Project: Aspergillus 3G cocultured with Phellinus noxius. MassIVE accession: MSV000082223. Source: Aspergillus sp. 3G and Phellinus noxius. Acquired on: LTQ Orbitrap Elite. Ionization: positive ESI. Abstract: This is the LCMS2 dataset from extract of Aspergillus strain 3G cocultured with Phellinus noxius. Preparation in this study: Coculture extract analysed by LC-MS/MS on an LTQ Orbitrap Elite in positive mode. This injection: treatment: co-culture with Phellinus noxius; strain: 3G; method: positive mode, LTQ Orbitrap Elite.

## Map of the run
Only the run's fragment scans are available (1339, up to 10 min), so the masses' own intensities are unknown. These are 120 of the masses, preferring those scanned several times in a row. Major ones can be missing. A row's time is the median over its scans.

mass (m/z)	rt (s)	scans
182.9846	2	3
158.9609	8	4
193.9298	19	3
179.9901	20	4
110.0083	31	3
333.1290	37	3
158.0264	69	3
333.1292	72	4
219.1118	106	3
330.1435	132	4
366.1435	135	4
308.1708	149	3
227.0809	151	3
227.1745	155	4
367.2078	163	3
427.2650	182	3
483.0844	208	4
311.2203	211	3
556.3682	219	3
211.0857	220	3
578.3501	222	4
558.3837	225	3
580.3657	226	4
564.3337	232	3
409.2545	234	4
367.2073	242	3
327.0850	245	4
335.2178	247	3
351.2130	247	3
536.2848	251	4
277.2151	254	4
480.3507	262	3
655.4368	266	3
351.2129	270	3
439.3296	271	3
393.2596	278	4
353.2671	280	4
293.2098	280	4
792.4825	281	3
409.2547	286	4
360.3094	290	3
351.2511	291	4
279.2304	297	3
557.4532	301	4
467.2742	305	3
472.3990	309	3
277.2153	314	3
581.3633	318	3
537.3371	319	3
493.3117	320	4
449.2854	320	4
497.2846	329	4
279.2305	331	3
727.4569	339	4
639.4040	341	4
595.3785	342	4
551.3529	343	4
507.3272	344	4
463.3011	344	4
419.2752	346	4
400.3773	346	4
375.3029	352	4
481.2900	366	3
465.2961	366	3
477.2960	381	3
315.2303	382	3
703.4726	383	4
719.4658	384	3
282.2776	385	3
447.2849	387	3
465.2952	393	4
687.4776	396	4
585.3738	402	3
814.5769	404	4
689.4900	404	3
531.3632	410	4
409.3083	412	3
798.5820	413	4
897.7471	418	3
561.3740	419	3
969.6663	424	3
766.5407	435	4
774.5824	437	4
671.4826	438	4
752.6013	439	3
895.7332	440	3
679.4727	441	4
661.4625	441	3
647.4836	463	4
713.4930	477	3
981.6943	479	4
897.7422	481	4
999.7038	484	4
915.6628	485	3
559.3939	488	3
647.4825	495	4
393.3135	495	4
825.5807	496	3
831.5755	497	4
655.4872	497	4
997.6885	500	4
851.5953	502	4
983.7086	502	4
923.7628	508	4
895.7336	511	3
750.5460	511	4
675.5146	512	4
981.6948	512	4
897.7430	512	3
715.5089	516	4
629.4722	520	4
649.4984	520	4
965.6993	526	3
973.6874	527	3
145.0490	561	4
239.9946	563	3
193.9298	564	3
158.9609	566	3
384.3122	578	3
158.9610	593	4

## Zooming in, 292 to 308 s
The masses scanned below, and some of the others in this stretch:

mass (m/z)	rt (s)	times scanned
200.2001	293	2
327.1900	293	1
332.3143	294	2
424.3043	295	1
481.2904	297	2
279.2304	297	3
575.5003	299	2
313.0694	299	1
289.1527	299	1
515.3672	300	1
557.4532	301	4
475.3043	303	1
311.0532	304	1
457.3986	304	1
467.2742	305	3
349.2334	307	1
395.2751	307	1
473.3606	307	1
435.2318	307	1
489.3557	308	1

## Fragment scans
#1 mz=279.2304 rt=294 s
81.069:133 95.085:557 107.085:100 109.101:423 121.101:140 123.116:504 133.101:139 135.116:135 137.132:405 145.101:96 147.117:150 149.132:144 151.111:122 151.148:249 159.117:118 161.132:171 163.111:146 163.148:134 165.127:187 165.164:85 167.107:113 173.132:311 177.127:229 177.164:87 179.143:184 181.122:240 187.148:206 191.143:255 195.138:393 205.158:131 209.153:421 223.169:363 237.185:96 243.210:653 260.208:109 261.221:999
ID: Ion formula C18H31O2+; adduct and structure open.
Fragment ions:
  261.221 = C18H29O+ (H2O lost)
  243.210 = C18H27+ (2 H2O lost)
  237.185 = C15H25O2+ (C3H6 lost)
  223.169 = C14H23O2+ (C4H8 lost)
  209.153 = C13H21O2+ (C5H10 lost)
  205.158 = C14H21O+ (C4H10O lost)
  195.138 = C12H19O2+ (C6H12 lost)
  191.143 = C13H19O+ (C5H12O lost)
  181.122 = C11H17O2+ (C7H14 lost)
  179.143 = C12H19O+
  177.164 = C13H21+
  177.127 = C12H17O+
  167.107 = C10H15O2+
  165.164 = C12H21+
  165.127 = C11H17O+
  163.148 = C12H19+
  163.111 = C11H15O+
  161.132 = C12H17+
  151.148 = C11H19+
  151.111 = C10H15O+
  149.132 = C11H17+
  147.117 = C11H15+
  145.101 = C11H13+
  137.132 = C10H17+
  135.116 = C10H15+
  133.101 = C10H13+
  123.116 = C9H15+
  121.101 = C9H13+
  109.101 = C8H13+
  107.085 = C8H11+
  95.085 = C7H11+
  81.069 = C6H9+

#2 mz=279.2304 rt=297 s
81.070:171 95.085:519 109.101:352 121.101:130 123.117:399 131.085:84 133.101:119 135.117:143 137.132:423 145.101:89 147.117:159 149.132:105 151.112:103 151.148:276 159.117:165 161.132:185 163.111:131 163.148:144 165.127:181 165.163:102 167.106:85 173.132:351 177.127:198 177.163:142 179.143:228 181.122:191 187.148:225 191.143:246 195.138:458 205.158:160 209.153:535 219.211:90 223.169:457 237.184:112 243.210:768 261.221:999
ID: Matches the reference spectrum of FA 18:3: C18H30O2, ion [M+H]+. The chain is known only by its carbons and double bonds. Class: fatty acid.
Fragment ions:
  261.221 = C18H29O+ (H2O lost)
  243.210 = C18H27+ (2 H2O lost)
  237.184 = C15H25O2+ (C3H6 lost)
  223.169 = C14H23O2+ (C4H8 lost)
  219.211 = C16H27+ (C2H4O2 lost)
  209.153 = C13H21O2+ (C5H10 lost)
  205.158 = C14H21O+ (C4H10O lost)
  195.138 = C12H19O2+ (C6H12 lost)
  191.143 = C13H19O+ (C5H12O lost)
  181.122 = C11H17O2+ (C7H14 lost)
  179.143 = C12H19O+
  177.163 = C13H21+
  177.127 = C12H17O+
  167.106 = C10H15O2+
  165.163 = C12H21+
  165.127 = C11H17O+
  163.148 = C12H19+
  163.111 = C11H15O+
  161.132 = C12H17+
  151.148 = C11H19+
  151.112 = C10H15O+
  149.132 = C11H17+
  147.117 = C11H15+
  145.101 = C11H13+
  137.132 = C10H17+
  135.117 = C10H15+
  133.101 = C10H13+
  131.085 = C10H11+
  123.117 = C9H15+
  121.101 = C9H13+
  109.101 = C8H13+
  95.085 = C7H11+
  81.070 = C6H9+

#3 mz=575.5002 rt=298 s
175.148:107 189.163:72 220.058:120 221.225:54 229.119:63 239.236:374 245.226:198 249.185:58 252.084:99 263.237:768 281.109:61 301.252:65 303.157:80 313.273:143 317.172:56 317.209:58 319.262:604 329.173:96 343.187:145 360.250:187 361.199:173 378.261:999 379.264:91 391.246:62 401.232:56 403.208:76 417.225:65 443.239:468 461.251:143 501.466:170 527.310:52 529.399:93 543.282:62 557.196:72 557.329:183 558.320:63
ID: Ion formula probably C37H67O4+. Much of the strong signal is not assigned to this ion.

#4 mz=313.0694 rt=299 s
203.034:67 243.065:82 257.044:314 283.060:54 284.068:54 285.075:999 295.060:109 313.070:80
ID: C17H13O6+; most likely C17H12O6 as [M+H]+. No structure assigned.
Chance of each structure for C17H12O6 [M+H]+:
  COc1cc2c(c3oc(=O)c4c(c13)C=CC4=O)C1CCOC1O2 0.17
  dihydrodemethylsterigmatocystin, O=c1c2c(O)cccc2oc2c3c(cc(O)c12)OC1OCCC31 0.06
  O=CC=Cc1ccc2c3c(c(O)c(O)c2c(=O)c1O)OCC=C3 0.06
  none of these 0.71
Fragment ions:
  313.070 = C17H13O6+ (precursor)
  295.060 = C17H11O5+ (H2O lost)
  285.075 = C16H13O5+ (CO lost)
  283.060 = C16H11O5+ (CH2O lost)
  257.044 = C14H9O5+ (C3H4O lost)
  243.065 = C14H11O4+ (C3H2O2 lost)
  203.034 = C11H7O4+

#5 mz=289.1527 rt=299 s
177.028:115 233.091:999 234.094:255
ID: C12H27NaO4P+; most likely C12H27O4P as [M+Na]+. No structure assigned. Class: Organic phosphoric acids and derivatives.
Chance of each structure for C12H27O4P [M+Na]+:
  Triisobutyl phosphate, CC(C)COP(=O)(OCC(C)C)OCC(C)C 0.27
  Tributyl phosphate, CCCCOP(=O)(OCCCC)OCCCC 0.06
  none of these 0.67
Fragment ions:
  233.091 = C8H19NaO4P+ (C4H8 lost)
  177.028 = C4H11NaO4P+

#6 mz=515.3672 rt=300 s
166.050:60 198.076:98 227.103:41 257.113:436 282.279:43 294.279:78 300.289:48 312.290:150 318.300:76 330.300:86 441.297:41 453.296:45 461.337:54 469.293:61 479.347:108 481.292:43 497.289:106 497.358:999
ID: Ion formula probably C27H51N2O7+.
Fragment ions:
  497.358 = C27H49N2O6+ (H2O lost)
  479.347 = C27H47N2O5+ (2 H2O lost)
  461.337 = C27H45N2O4+ (3 H2O lost)
  453.296 = C24H41N2O6+
  330.300 = C19H40NO3+
  318.300 = C18H40NO3+
  312.290 = C19H38NO2+
  300.289 = C18H38NO2+
  294.279 = C19H36NO+
  282.279 = C18H36NO+
  257.113 = C11H17N2O5+
  227.103 = C10H15N2O4+
  198.076 = C9H12NO4+
  166.050 = C8H8NO3+

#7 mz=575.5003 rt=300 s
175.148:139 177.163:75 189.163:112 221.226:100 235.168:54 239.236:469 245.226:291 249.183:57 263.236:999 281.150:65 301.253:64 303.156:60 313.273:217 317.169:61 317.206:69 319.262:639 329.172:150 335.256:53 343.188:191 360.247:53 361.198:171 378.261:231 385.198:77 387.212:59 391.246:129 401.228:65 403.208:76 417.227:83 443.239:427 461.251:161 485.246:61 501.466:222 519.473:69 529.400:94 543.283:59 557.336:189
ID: Ion formula C37H67O4+; adduct and structure open.
Fragment ions:
  501.466 = C34H61O2+ (C3H6O2 lost)
  319.262 = C21H35O2+
  313.273 = C19H37O3+
  301.253 = C21H33O+
  263.236 = C18H31O+
  245.226 = C18H29+
  239.236 = C16H31O+
  221.226 = C16H29+
  189.163 = C14H21+
  177.163 = C13H21+
  175.148 = C13H19+

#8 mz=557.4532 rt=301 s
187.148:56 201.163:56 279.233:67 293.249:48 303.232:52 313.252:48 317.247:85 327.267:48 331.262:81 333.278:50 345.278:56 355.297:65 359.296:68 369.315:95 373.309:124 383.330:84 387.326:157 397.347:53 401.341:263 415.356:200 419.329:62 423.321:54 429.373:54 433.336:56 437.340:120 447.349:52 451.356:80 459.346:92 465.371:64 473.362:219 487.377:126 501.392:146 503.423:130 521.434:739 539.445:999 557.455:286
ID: Ion formula C36H61O4+; adduct and structure open. Class: Fatty Acyls.
Fragment ions:
  557.455 = C36H61O4+ (precursor)
  539.445 = C36H59O3+ (H2O lost)
  521.434 = C36H57O2+ (2 H2O lost)
  503.423 = C36H55O+ (3 H2O lost)
  501.392 = C32H53O4+ (C4H8 lost)
  487.377 = C31H51O4+ (C5H10 lost)
  473.362 = C30H49O4+ (C6H12 lost)
  459.346 = C29H47O4+ (C7H14 lost)
  429.373 = C29H49O2+
  415.356 = C28H47O2+
  401.341 = C27H45O2+
  397.347 = C28H45O+
  387.326 = C26H43O2+
  383.330 = C27H43O+
  373.309 = C25H41O2+
  369.315 = C26H41O+
  345.278 = C23H37O2+
  333.278 = C22H37O2+
  331.262 = C22H35O2+
  327.267 = C23H35O+
  317.247 = C21H33O2+
  313.252 = C22H33O+
  303.232 = C20H31O2+
  201.163 = C15H21+
  187.148 = C14H19+

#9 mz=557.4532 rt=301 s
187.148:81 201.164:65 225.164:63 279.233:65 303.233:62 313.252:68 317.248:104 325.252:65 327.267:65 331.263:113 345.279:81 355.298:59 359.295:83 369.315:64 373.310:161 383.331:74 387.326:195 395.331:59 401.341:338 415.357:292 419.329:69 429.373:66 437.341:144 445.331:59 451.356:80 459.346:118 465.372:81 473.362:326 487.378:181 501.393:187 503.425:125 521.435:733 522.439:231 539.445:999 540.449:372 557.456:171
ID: Ion formula C36H61O4+; adduct and structure open. Class: Fatty Acyls.
Fragment ions:
  557.456 = C36H61O4+ (precursor)
  539.445 = C36H59O3+ (H2O lost)
  521.435 = C36H57O2+ (2 H2O lost)
  503.425 = C36H55O+ (3 H2O lost)
  501.393 = C32H53O4+ (C4H8 lost)
  487.378 = C31H51O4+ (C5H10 lost)
  473.362 = C30H49O4+ (C6H12 lost)
  459.346 = C29H47O4+ (C7H14 lost)
  445.331 = C28H45O4+
  429.373 = C29H49O2+
  415.357 = C28H47O2+
  401.341 = C27H45O2+
  395.331 = C28H43O+
  387.326 = C26H43O2+
  383.331 = C27H43O+
  373.310 = C25H41O2+
  369.315 = C26H41O+
  359.295 = C24H39O2+
  355.298 = C25H39O+
  345.279 = C23H37O2+
  331.263 = C22H35O2+
  327.267 = C23H35O+
  325.252 = C23H33O+
  317.248 = C21H33O2+
  313.252 = C22H33O+
  225.164 = C17H21+
  201.164 = C15H21+
  187.148 = C14H19+

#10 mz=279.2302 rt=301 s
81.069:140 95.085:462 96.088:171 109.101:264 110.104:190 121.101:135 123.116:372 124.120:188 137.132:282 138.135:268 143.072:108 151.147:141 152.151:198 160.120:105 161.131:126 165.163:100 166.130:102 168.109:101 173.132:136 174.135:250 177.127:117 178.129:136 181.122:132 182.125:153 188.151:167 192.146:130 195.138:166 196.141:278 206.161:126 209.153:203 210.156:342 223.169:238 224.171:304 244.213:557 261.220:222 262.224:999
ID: Ion formula C18H31O2+; adduct and structure open. Much of the strong signal is not assigned to this ion.

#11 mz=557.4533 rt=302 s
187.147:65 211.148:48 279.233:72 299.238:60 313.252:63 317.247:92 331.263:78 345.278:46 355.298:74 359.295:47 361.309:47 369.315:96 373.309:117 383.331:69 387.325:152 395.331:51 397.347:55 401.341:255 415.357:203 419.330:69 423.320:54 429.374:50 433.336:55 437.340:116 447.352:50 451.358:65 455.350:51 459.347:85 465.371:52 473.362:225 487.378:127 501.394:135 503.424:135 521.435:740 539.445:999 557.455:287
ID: Ion formula C36H61O4+; adduct and structure open. Class: Fatty Acyls.
Fragment ions:
  557.455 = C36H61O4+ (precursor)
  539.445 = C36H59O3+ (H2O lost)
  521.435 = C36H57O2+ (2 H2O lost)
  503.424 = C36H55O+ (3 H2O lost)
  501.394 = C32H53O4+ (C4H8 lost)
  487.378 = C31H51O4+ (C5H10 lost)
  473.362 = C30H49O4+ (C6H12 lost)
  459.347 = C29H47O4+ (C7H14 lost)
  455.350 = C30H47O3+
  415.357 = C28H47O2+
  401.341 = C27H45O2+
  395.331 = C28H43O+
  387.325 = C26H43O2+
  383.331 = C27H43O+
  373.309 = C25H41O2+
  369.315 = C26H41O+
  361.309 = C24H41O2+
  355.298 = C25H39O+
  345.278 = C23H37O2+
  331.263 = C22H35O2+
  317.247 = C21H33O2+
  313.252 = C22H33O+
  211.148 = C16H19+
  187.147 = C14H19+

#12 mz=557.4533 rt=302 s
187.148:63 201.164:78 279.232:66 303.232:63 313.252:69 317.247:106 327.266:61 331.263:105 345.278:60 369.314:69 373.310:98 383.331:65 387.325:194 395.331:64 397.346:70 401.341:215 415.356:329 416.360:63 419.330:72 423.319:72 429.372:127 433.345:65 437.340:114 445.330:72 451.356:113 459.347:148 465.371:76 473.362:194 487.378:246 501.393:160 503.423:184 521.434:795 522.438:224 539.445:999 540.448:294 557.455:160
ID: Ion formula C36H61O4+; adduct and structure open. Class: Fatty Acyls.
Fragment ions:
  557.455 = C36H61O4+ (precursor)
  539.445 = C36H59O3+ (H2O lost)
  521.434 = C36H57O2+ (2 H2O lost)
  503.423 = C36H55O+ (3 H2O lost)
  501.393 = C32H53O4+ (C4H8 lost)
  487.378 = C31H51O4+ (C5H10 lost)
  473.362 = C30H49O4+ (C6H12 lost)
  459.347 = C29H47O4+ (C7H14 lost)
  445.330 = C28H45O4+
  429.372 = C29H49O2+
  415.356 = C28H47O2+
  401.341 = C27H45O2+
  397.346 = C28H45O+
  395.331 = C28H43O+
  387.325 = C26H43O2+
  383.331 = C27H43O+
  373.310 = C25H41O2+
  369.314 = C26H41O+
  345.278 = C23H37O2+
  331.263 = C22H35O2+
  317.247 = C21H33O2+
  313.252 = C22H33O+
  303.232 = C20H31O2+
  279.232 = C18H31O2+
  201.164 = C15H21+
  187.148 = C14H19+

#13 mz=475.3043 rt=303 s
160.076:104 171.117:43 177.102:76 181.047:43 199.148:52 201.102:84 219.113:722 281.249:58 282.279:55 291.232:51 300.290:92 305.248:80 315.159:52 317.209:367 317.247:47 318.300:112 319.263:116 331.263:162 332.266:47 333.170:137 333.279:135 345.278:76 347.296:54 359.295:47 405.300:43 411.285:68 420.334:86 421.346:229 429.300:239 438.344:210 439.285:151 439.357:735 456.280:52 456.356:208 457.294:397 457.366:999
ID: Neutral losses: H2O to 457.294, 2 H2O to 439.285, CH2O2 to 429.300.

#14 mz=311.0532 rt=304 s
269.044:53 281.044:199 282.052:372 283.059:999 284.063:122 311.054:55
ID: Tentatively De-O-methylsterigmatocystin, O=c1c2c(O)cccc2oc2c3c(cc(O)c12)OC1OC=CC31 or a related isomer (C17H10O6, [M+H]+). Class: Benzopyrans.
Chance of each structure for C17H10O6 [M+H]+:
  De-O-methylsterigmatocystin, O=c1c2c(O)cccc2oc2c3c(cc(O)c12)OC1OC=CC31 0.30
  Sterigmatin, O=c1c2c(O)cccc2oc2cc3c(c(O)c12)C1C=COC1O3 0.10
  O=c1c2c(O)cccc2oc2cc(O)c3c(c12)OC1OC=CC31 (in silico) 0.04
  none of these 0.56
Fragment ions:
  311.054 = C17H11O6+ (precursor)
  283.059 = C16H11O5+ (CO lost)
  282.052 = C16H10O5+•
  281.044 = C16H9O5+ (CH2O lost)
  269.044 = C15H9O5+ (C2H2O lost)

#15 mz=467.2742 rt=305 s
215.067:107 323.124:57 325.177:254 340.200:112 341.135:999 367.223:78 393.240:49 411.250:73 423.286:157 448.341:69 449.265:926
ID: Ion formula probably C25H35N6O3+.
Fragment ions:
  449.265 = C25H33N6O2+ (H2O lost)
  423.286 = C24H35N6O+ (CO2 lost)
  411.250 = C22H31N6O2+ (C3H4O lost)
  367.223 = C20H27N6O+
  341.135 = C16H17N6O3+
  340.200 = C18H24N6O+•
  325.177 = C17H21N6O+
  323.124 = C16H15N6O2+
  215.067 = C9H7N6O+

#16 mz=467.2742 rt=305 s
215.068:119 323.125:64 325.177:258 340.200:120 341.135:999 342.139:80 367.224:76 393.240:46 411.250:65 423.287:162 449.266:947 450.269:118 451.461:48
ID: Ion formula probably C25H35N6O3+.
Fragment ions:
  449.266 = C25H33N6O2+ (H2O lost)
  423.287 = C24H35N6O+ (CO2 lost)
  411.250 = C22H31N6O2+ (C3H4O lost)
  393.240 = C22H29N6O+ (C3H6O2 lost)
  367.224 = C20H27N6O+
  341.135 = C16H17N6O3+
  340.200 = C20H26N3O2+
  325.177 = C17H21N6O+
  323.125 = C16H15N6O2+
  215.068 = C9H7N6O+

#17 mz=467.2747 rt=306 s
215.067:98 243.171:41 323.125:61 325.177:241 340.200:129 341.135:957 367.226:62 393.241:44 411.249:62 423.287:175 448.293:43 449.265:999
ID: Ion formula probably C25H35N6O3+.
Fragment ions:
  449.265 = C25H33N6O2+ (H2O lost)
  423.287 = C24H35N6O+ (CO2 lost)
  411.249 = C22H31N6O2+ (C3H4O lost)
  341.135 = C16H17N6O3+
  340.200 = C18H24N6O+•
  325.177 = C17H21N6O+
  323.125 = C16H15N6O2+
  215.067 = C9H7N6O+

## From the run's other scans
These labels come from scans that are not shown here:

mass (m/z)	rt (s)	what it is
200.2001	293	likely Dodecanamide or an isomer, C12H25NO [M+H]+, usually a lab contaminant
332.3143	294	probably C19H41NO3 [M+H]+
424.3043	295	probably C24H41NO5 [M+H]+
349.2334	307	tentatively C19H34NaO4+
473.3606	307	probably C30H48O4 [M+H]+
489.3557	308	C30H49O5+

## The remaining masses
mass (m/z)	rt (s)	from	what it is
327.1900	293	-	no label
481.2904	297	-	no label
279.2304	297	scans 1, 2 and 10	putatively FA 18:3, C18H30O2 [M+H]+
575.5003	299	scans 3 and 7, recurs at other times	tentatively C37H67O4+ (the spectrum may be mixed) (perhaps background, or a peak's tail)
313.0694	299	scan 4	probably C17H12O6 [M+H]+
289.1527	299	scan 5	probably C12H27O4P [M+Na]+
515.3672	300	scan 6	tentatively C27H51N2O7+
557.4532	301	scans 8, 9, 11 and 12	C36H61O4+
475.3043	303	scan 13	no label
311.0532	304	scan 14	tentatively De-O-methylsterigmatocystin or an isomer, C17H10O6 [M+H]+
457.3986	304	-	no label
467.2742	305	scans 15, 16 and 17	tentatively C25H35N6O3+
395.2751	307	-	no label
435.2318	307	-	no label